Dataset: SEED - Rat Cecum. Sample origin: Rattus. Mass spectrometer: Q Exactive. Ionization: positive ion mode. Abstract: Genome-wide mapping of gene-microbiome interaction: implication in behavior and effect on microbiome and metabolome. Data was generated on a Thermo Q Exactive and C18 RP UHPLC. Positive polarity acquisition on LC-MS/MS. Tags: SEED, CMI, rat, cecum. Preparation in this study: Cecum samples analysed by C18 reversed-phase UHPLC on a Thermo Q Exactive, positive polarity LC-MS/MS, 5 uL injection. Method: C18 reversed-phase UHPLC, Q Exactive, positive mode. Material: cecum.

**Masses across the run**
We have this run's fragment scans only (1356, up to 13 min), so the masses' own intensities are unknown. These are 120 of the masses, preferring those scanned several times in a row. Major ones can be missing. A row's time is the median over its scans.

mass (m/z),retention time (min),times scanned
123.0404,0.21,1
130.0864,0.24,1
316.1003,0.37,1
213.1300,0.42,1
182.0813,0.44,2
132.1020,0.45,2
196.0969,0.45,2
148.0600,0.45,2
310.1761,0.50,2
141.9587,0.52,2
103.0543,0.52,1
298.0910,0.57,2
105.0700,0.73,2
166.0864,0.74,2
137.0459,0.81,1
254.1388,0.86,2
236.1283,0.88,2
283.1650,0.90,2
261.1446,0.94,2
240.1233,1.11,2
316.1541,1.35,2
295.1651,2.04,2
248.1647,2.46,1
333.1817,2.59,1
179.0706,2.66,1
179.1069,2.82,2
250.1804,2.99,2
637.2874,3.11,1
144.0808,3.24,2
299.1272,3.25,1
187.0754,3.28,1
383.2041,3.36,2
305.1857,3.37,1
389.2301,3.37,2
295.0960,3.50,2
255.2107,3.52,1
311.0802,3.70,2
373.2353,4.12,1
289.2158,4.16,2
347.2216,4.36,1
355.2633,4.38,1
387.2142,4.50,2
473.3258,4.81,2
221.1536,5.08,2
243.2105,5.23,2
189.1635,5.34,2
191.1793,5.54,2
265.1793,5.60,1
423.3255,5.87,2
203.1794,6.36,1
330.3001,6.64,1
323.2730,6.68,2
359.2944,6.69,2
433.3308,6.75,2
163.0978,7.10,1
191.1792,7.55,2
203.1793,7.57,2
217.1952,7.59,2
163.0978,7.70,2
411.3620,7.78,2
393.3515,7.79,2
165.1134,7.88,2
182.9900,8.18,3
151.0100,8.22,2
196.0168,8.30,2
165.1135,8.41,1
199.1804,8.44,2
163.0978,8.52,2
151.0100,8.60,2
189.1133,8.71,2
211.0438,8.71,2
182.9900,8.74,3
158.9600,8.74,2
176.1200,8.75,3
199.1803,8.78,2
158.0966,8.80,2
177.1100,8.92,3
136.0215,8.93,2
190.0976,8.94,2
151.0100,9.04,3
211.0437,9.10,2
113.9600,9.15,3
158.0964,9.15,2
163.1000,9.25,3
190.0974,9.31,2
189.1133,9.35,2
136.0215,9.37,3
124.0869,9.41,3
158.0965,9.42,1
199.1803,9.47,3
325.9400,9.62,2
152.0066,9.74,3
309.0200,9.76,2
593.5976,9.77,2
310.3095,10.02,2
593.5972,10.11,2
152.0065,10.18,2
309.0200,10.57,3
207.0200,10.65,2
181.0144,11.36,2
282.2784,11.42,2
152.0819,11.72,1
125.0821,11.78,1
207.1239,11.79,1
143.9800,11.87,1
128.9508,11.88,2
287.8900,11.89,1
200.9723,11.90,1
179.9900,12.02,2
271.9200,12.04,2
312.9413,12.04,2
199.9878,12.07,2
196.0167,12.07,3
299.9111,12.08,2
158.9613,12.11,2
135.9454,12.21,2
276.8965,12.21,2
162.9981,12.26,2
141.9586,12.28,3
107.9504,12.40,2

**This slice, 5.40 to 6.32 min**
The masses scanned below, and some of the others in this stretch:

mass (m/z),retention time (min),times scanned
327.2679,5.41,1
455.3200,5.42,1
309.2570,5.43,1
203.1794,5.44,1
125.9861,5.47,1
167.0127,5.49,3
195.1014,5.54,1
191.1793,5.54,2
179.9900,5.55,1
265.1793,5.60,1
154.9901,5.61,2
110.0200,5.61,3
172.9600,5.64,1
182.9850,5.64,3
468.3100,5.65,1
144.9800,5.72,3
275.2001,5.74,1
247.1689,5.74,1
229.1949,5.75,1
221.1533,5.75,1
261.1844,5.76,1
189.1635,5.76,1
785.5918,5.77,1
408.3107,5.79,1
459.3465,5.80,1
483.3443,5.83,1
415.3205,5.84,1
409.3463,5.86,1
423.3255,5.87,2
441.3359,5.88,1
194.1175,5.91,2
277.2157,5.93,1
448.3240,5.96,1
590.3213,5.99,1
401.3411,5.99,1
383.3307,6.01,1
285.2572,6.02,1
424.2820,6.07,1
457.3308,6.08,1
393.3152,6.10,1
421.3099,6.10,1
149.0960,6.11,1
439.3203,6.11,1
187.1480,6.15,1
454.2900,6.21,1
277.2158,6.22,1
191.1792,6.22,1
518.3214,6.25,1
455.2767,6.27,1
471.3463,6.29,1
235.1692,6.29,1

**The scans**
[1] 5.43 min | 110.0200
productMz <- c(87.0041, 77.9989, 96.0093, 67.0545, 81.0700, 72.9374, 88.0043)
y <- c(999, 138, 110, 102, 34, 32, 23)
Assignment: Reads as inorganic or metal-containing ion. This scan alone may not settle the call.

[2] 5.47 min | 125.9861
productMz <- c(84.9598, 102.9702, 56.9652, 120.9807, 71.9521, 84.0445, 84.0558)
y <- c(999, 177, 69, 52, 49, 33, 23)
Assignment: Probably not a sample metabolite as such: calcium adduct ion, CaC3H4NO2+.

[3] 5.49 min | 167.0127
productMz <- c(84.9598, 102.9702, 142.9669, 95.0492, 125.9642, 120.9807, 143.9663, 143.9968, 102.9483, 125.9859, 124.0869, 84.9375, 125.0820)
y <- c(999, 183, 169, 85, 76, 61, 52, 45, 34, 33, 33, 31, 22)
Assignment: Reads as inorganic or metal-containing ion.

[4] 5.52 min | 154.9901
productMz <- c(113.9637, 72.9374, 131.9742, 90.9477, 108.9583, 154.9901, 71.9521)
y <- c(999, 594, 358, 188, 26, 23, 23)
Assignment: Reads as inorganic or metal-containing ion.

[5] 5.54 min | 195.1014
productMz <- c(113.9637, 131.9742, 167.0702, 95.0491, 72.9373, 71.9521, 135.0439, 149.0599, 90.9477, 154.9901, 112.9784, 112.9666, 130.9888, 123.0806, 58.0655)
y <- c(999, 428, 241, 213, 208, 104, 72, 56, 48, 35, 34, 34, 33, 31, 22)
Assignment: C11H15O3+; most likely C11H14O3 as [M+H]+. No structure assigned. Much of the strong signal is not assigned to this ion.

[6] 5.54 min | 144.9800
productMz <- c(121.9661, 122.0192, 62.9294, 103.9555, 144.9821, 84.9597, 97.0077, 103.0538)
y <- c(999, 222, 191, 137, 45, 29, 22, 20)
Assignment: Reads as inorganic or metal-containing ion.

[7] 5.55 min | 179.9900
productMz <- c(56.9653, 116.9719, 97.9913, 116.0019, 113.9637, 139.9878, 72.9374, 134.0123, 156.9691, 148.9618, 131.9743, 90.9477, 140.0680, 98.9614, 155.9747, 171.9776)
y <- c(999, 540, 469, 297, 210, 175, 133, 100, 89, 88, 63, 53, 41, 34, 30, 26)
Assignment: Reads as inorganic or metal-containing ion.

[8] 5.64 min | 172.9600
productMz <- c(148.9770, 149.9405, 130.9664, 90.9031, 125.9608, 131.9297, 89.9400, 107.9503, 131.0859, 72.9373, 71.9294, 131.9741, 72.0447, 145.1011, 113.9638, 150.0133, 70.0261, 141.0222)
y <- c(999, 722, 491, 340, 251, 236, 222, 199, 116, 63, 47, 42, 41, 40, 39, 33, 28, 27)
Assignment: Reads as inorganic or metal-containing ion.

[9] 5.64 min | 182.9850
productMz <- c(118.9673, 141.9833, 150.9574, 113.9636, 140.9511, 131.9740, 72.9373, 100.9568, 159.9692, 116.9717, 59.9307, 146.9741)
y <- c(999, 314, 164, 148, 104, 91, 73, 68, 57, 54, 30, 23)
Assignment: Reads as inorganic or metal-containing ion.

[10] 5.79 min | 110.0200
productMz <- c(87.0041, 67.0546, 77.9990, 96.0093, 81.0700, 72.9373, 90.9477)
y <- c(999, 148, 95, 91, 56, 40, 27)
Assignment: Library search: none. Formula: undetermined.

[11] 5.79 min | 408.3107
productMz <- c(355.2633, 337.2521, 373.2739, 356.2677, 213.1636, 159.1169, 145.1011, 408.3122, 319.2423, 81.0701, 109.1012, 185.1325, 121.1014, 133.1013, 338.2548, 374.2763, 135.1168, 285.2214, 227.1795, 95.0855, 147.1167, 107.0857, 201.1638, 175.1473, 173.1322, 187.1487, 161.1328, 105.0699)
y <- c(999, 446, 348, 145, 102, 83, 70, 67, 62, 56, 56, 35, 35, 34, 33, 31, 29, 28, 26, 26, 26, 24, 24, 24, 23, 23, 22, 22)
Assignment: [M+NH4]+ of C24H38O4; a weak lead is 7alpha-hydroxy-3-oxo-5beta-cholan-24-oate, CC(CCC(=O)O)C1CCC2C3C(O)CC4CC(=O)CCC4(C)C3CCC12C or something close to it. Class: Steroids and steroid derivatives.
Peak formulas, by exact mass: 81.0701: C6H9+ | 109.1012: C8H13+ | 145.1011: C11H13+ | 159.1169: C12H15+ | 213.1636: C16H21+ | 319.2423: C24H31+ | 337.2521: C24H33O+ | 355.2633: C24H35O2+ (2 H2O + NH3 lost) | 373.2739: C24H37O3+ (H2O + NH3 lost) | 408.3122: precursor

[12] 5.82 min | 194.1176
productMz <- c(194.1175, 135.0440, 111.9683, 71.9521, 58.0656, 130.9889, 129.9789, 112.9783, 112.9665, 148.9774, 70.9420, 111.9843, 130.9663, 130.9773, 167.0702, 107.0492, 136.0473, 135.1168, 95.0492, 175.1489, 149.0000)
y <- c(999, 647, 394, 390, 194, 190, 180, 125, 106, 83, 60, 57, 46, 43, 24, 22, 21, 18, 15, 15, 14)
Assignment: C11H16NO2+; most likely C11H16NO2 as [M]+. No structure assigned.

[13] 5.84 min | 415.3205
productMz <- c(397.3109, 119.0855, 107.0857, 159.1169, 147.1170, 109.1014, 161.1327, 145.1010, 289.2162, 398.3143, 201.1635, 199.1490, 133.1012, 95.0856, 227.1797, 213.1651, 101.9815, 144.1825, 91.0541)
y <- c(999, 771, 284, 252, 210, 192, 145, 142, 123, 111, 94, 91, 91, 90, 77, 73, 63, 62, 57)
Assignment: Likely trihydroxycholestanoic acid, CC(CCCC(C)C1CCC2C3C(O)CC4CC(O)CCC4(C)C3CC(O)C12C)C(=O)O or a close isomer (C27H46O5, [M+H-2H2O]+). Class: Steroids and steroid derivatives.
Peak formulas, by exact mass: 91.0541: C7H7+ | 95.0856: C7H11+ | 107.0857: C8H11+ | 109.1014: C8H13+ | 119.0855: C9H11+ | 133.1012: C10H13+ | 145.1010: C11H13+ | 147.1170: C11H15+ | 159.1169: C12H15+ | 161.1327: C12H17+ | 199.1490: C15H19+ | 201.1635: C15H21+ | 227.1797: C17H23+ | 289.2162: C19H29O2+ | 397.3109: C27H41O2+ (H2O lost)
Chance of each structure for C27H46O5 [M+H-2H2O]+: 17% trihydroxycholestanoic acid, CC(CCCC(C)C1CCC2C3C(O)CC4CC(O)CCC4(C)C3CC(O)C12C)C(=O)O | 6% CC(CCCC(C)C1CC(O)C2C3C(O)CC4CC(O)CCC4(C)C3CCC12C)C(=O)O | 4% CCC1C(O)C2C(CC(O)C3(C)C(C(C)CC(C)C(=O)O)CCC23)C2(C)CCC(O)CC12 | 73% other

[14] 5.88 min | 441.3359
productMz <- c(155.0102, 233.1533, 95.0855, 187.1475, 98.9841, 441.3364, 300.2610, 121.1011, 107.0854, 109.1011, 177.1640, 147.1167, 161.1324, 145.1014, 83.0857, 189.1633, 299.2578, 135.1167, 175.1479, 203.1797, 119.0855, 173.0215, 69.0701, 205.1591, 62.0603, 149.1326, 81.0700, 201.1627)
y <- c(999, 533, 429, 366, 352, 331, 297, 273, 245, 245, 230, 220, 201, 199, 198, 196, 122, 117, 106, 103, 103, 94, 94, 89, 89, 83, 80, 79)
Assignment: Best ion formula, uncertain: C29H45O3+.
Peak formulas, by exact mass: 69.0701: C5H9+ | 81.0700: C6H9+ | 83.0857: C6H11+ | 95.0855: C7H11+ | 107.0854: C8H11+ | 109.1011: C8H13+ | 119.0855: C9H11+ | 121.1011: C9H13+ | 135.1167: C10H15+ | 145.1014: C11H13+ | 147.1167: C11H15+ | 149.1326: C11H17+ | 161.1324: C12H17+ | 175.1479: C13H19+ | 177.1640: C13H21+ | 187.1475: C14H19+ | 189.1633: C14H21+ | 203.1797: C15H23+ | 205.1591: C14H21O+ | 233.1533: C15H21O2+ | 299.2578: C18H35O3+ | 441.3364: precursor

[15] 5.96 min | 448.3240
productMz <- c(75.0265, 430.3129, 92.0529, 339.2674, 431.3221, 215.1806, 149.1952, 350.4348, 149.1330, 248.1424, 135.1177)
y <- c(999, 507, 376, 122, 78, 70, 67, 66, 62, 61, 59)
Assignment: Best ion formula, uncertain: C27H46NO2S+.
Peak formulas, by exact mass: 75.0265: C3H7S+ | 92.0529: C3H10NS+ | 135.1177: C10H15+ | 149.1330: C11H17+ | 339.2674: C24H35O+ | 430.3129: C27H44NOS+ (H2O lost)
Chance of each structure for C27H47NO3S [M+H-H2O]+: 41% CSCCNC(=O)CCC(C)C1CCC2C3C(O)CC4CC(O)CCC4(C)C3CCC12C | 5% CSCCNC(=O)CCC(C)C1CCC2C3CCC4CC(O)CCC4(C)C3CC(O)C12C | 54% other

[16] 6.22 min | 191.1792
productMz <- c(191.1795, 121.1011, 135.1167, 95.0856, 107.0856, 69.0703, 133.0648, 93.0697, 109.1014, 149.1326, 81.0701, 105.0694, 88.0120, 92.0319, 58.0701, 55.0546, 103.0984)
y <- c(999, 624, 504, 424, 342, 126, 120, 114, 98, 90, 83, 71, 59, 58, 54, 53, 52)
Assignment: Composition C14H23+; not identified further.
Peak formulas, by exact mass: 55.0546: C4H7+ | 69.0703: C5H9+ | 81.0701: C6H9+ | 93.0697: C7H9+ (C7H14 lost) | 95.0856: C7H11+ (C7H12 lost) | 105.0694: C8H9+ (C6H14 lost) | 107.0856: C8H11+ (C6H12 lost) | 109.1014: C8H13+ (C6H10 lost) | 121.1011: C9H13+ (C5H10 lost) | 135.1167: C10H15+ (C4H8 lost) | 149.1326: C11H17+ (C3H6 lost) | 191.1795: precursor

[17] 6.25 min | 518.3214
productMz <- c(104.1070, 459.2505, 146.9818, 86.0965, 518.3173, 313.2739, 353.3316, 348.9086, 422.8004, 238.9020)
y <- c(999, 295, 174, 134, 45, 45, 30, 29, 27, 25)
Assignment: LPC 16:0, C24H50NO7P, [M+Na]+ (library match). Compound class: lysophosphatidylcholine.
Peak formulas, by exact mass: 86.0965: C5H12N+ | 104.1070: C5H14NO+ | 146.9818: C2H5NaO4P+ | 313.2739: C19H37O3+ | 518.3173: precursor

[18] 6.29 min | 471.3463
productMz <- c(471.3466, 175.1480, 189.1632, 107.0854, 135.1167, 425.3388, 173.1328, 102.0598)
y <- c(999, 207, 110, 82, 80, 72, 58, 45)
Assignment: Composition C30H47O4+; not identified further.
Peak formulas, by exact mass: 107.0854: C8H11+ | 135.1167: C10H15+ | 173.1328: C13H17+ | 175.1480: C13H19+ | 189.1632: C14H21+ | 471.3466: precursor
Chance of each structure for C30H46O4 [M+H]+: 10% CC1(C)CCC2(C(=O)O)CCC3(C)C(C(=O)CC4C5(C)CCC(=O)C(C)(C)C5CCC43C)C2C1 | 6% CC1(C)CCC2(OC=O)CCC3(C)C(C(=O)CC4C5(C)CCC(=O)C(C)(C)C5CCC43C)C2C1 | 5% enoxolone, CC1(C(=O)O)CCC2(C)CCC3(C)C(=CC(=O)C4C5(C)CCC(O)C(C)(C)C5CCC43C)C2C1 | 79% other

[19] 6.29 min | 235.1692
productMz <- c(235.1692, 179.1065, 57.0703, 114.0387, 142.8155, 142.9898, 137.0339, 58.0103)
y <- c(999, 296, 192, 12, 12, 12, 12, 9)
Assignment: C15H23O2+; most likely C15H22O2 as [M+H]+. No structure assigned.
Peak formulas, by exact mass: 57.0703: C4H9+ | 179.1065: C11H15O2+ (C4H8 lost) | 235.1692: precursor
Chance of each structure for C15H22O2 [M+H]+: 24% 3,5-Ditert-butyl-4-hydroxybenzaldehyde, CC(C)(C)c1cc(C=O)cc(C(C)(C)C)c1O | 7% 3,5-Di-tert-butylsalicylaldehyde, CC(C)(C)c1cc(C=O)c(O)c(C(C)(C)C)c1 | 69% other

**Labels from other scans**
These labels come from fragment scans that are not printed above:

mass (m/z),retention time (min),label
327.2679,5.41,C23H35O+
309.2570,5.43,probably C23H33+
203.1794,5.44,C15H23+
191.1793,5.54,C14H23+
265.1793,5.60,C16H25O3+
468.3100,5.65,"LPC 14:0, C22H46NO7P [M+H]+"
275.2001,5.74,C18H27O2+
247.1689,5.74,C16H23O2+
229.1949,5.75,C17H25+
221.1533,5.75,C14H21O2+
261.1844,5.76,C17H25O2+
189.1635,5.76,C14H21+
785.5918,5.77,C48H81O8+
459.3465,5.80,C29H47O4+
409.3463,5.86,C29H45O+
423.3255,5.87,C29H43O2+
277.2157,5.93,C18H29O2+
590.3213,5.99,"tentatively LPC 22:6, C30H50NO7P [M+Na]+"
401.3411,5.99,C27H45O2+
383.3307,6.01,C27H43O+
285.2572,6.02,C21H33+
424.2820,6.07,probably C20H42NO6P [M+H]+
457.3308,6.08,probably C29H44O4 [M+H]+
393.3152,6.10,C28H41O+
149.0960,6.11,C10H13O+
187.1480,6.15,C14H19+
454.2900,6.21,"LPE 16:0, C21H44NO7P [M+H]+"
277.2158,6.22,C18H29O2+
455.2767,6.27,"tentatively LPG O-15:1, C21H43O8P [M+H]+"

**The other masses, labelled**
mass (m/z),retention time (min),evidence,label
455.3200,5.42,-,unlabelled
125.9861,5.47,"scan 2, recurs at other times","probably a calcium adduct ion (perhaps background, or a peak's tail)"
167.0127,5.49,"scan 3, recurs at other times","probably an inorganic or metal-containing ion (perhaps background, or a peak's tail)"
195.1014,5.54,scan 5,probably C11H14O3 [M+H]+ (the spectrum may be mixed)
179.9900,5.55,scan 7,probably an inorganic or metal-containing ion
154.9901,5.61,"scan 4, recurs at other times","probably an inorganic or metal-containing ion (perhaps background, or a peak's tail)"
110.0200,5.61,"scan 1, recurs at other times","probably an inorganic or metal-containing ion (perhaps background, or a peak's tail)"
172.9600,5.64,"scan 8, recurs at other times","probably an inorganic or metal-containing ion (perhaps background, or a peak's tail)"
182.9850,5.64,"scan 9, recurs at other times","probably an inorganic or metal-containing ion (perhaps background, or a peak's tail)"
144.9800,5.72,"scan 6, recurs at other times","probably an inorganic or metal-containing ion (perhaps background, or a peak's tail)"
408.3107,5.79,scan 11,"tentatively 7alpha-hydroxy-3-oxo-5beta-cholan-24-oate or an isomer, C24H38O4 [M+NH4]+"
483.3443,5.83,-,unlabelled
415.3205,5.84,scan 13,"likely trihydroxycholestanoic acid or an isomer, C27H46O5 [M+H-2H2O]+"
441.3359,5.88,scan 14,tentatively C29H45O3+
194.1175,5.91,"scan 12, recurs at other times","probably C11H16NO2 [M]+ (perhaps background, or a peak's tail)"
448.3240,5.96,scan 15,tentatively C27H46NO2S+
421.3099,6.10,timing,probably [M+H-2H2O]+ of the molecule that gives 457.3308 (C29H44O4)
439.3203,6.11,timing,probably [M+H-H2O]+ of the molecule that gives 457.3308 (C29H44O4)
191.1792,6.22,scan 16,C14H23+
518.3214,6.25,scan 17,"putatively LPC 16:0, C24H50NO7P [M+Na]+"
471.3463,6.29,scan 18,C30H47O4+
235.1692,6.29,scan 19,probably C15H22O2 [M+H]+

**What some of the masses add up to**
- At 6.08 min, 3 masses probably come from one molecule, C29H44O4: 457.3308 [M+H]+, 439.3203 [M+H-H2O]+ and 421.3099 [M+H-2H2O]+.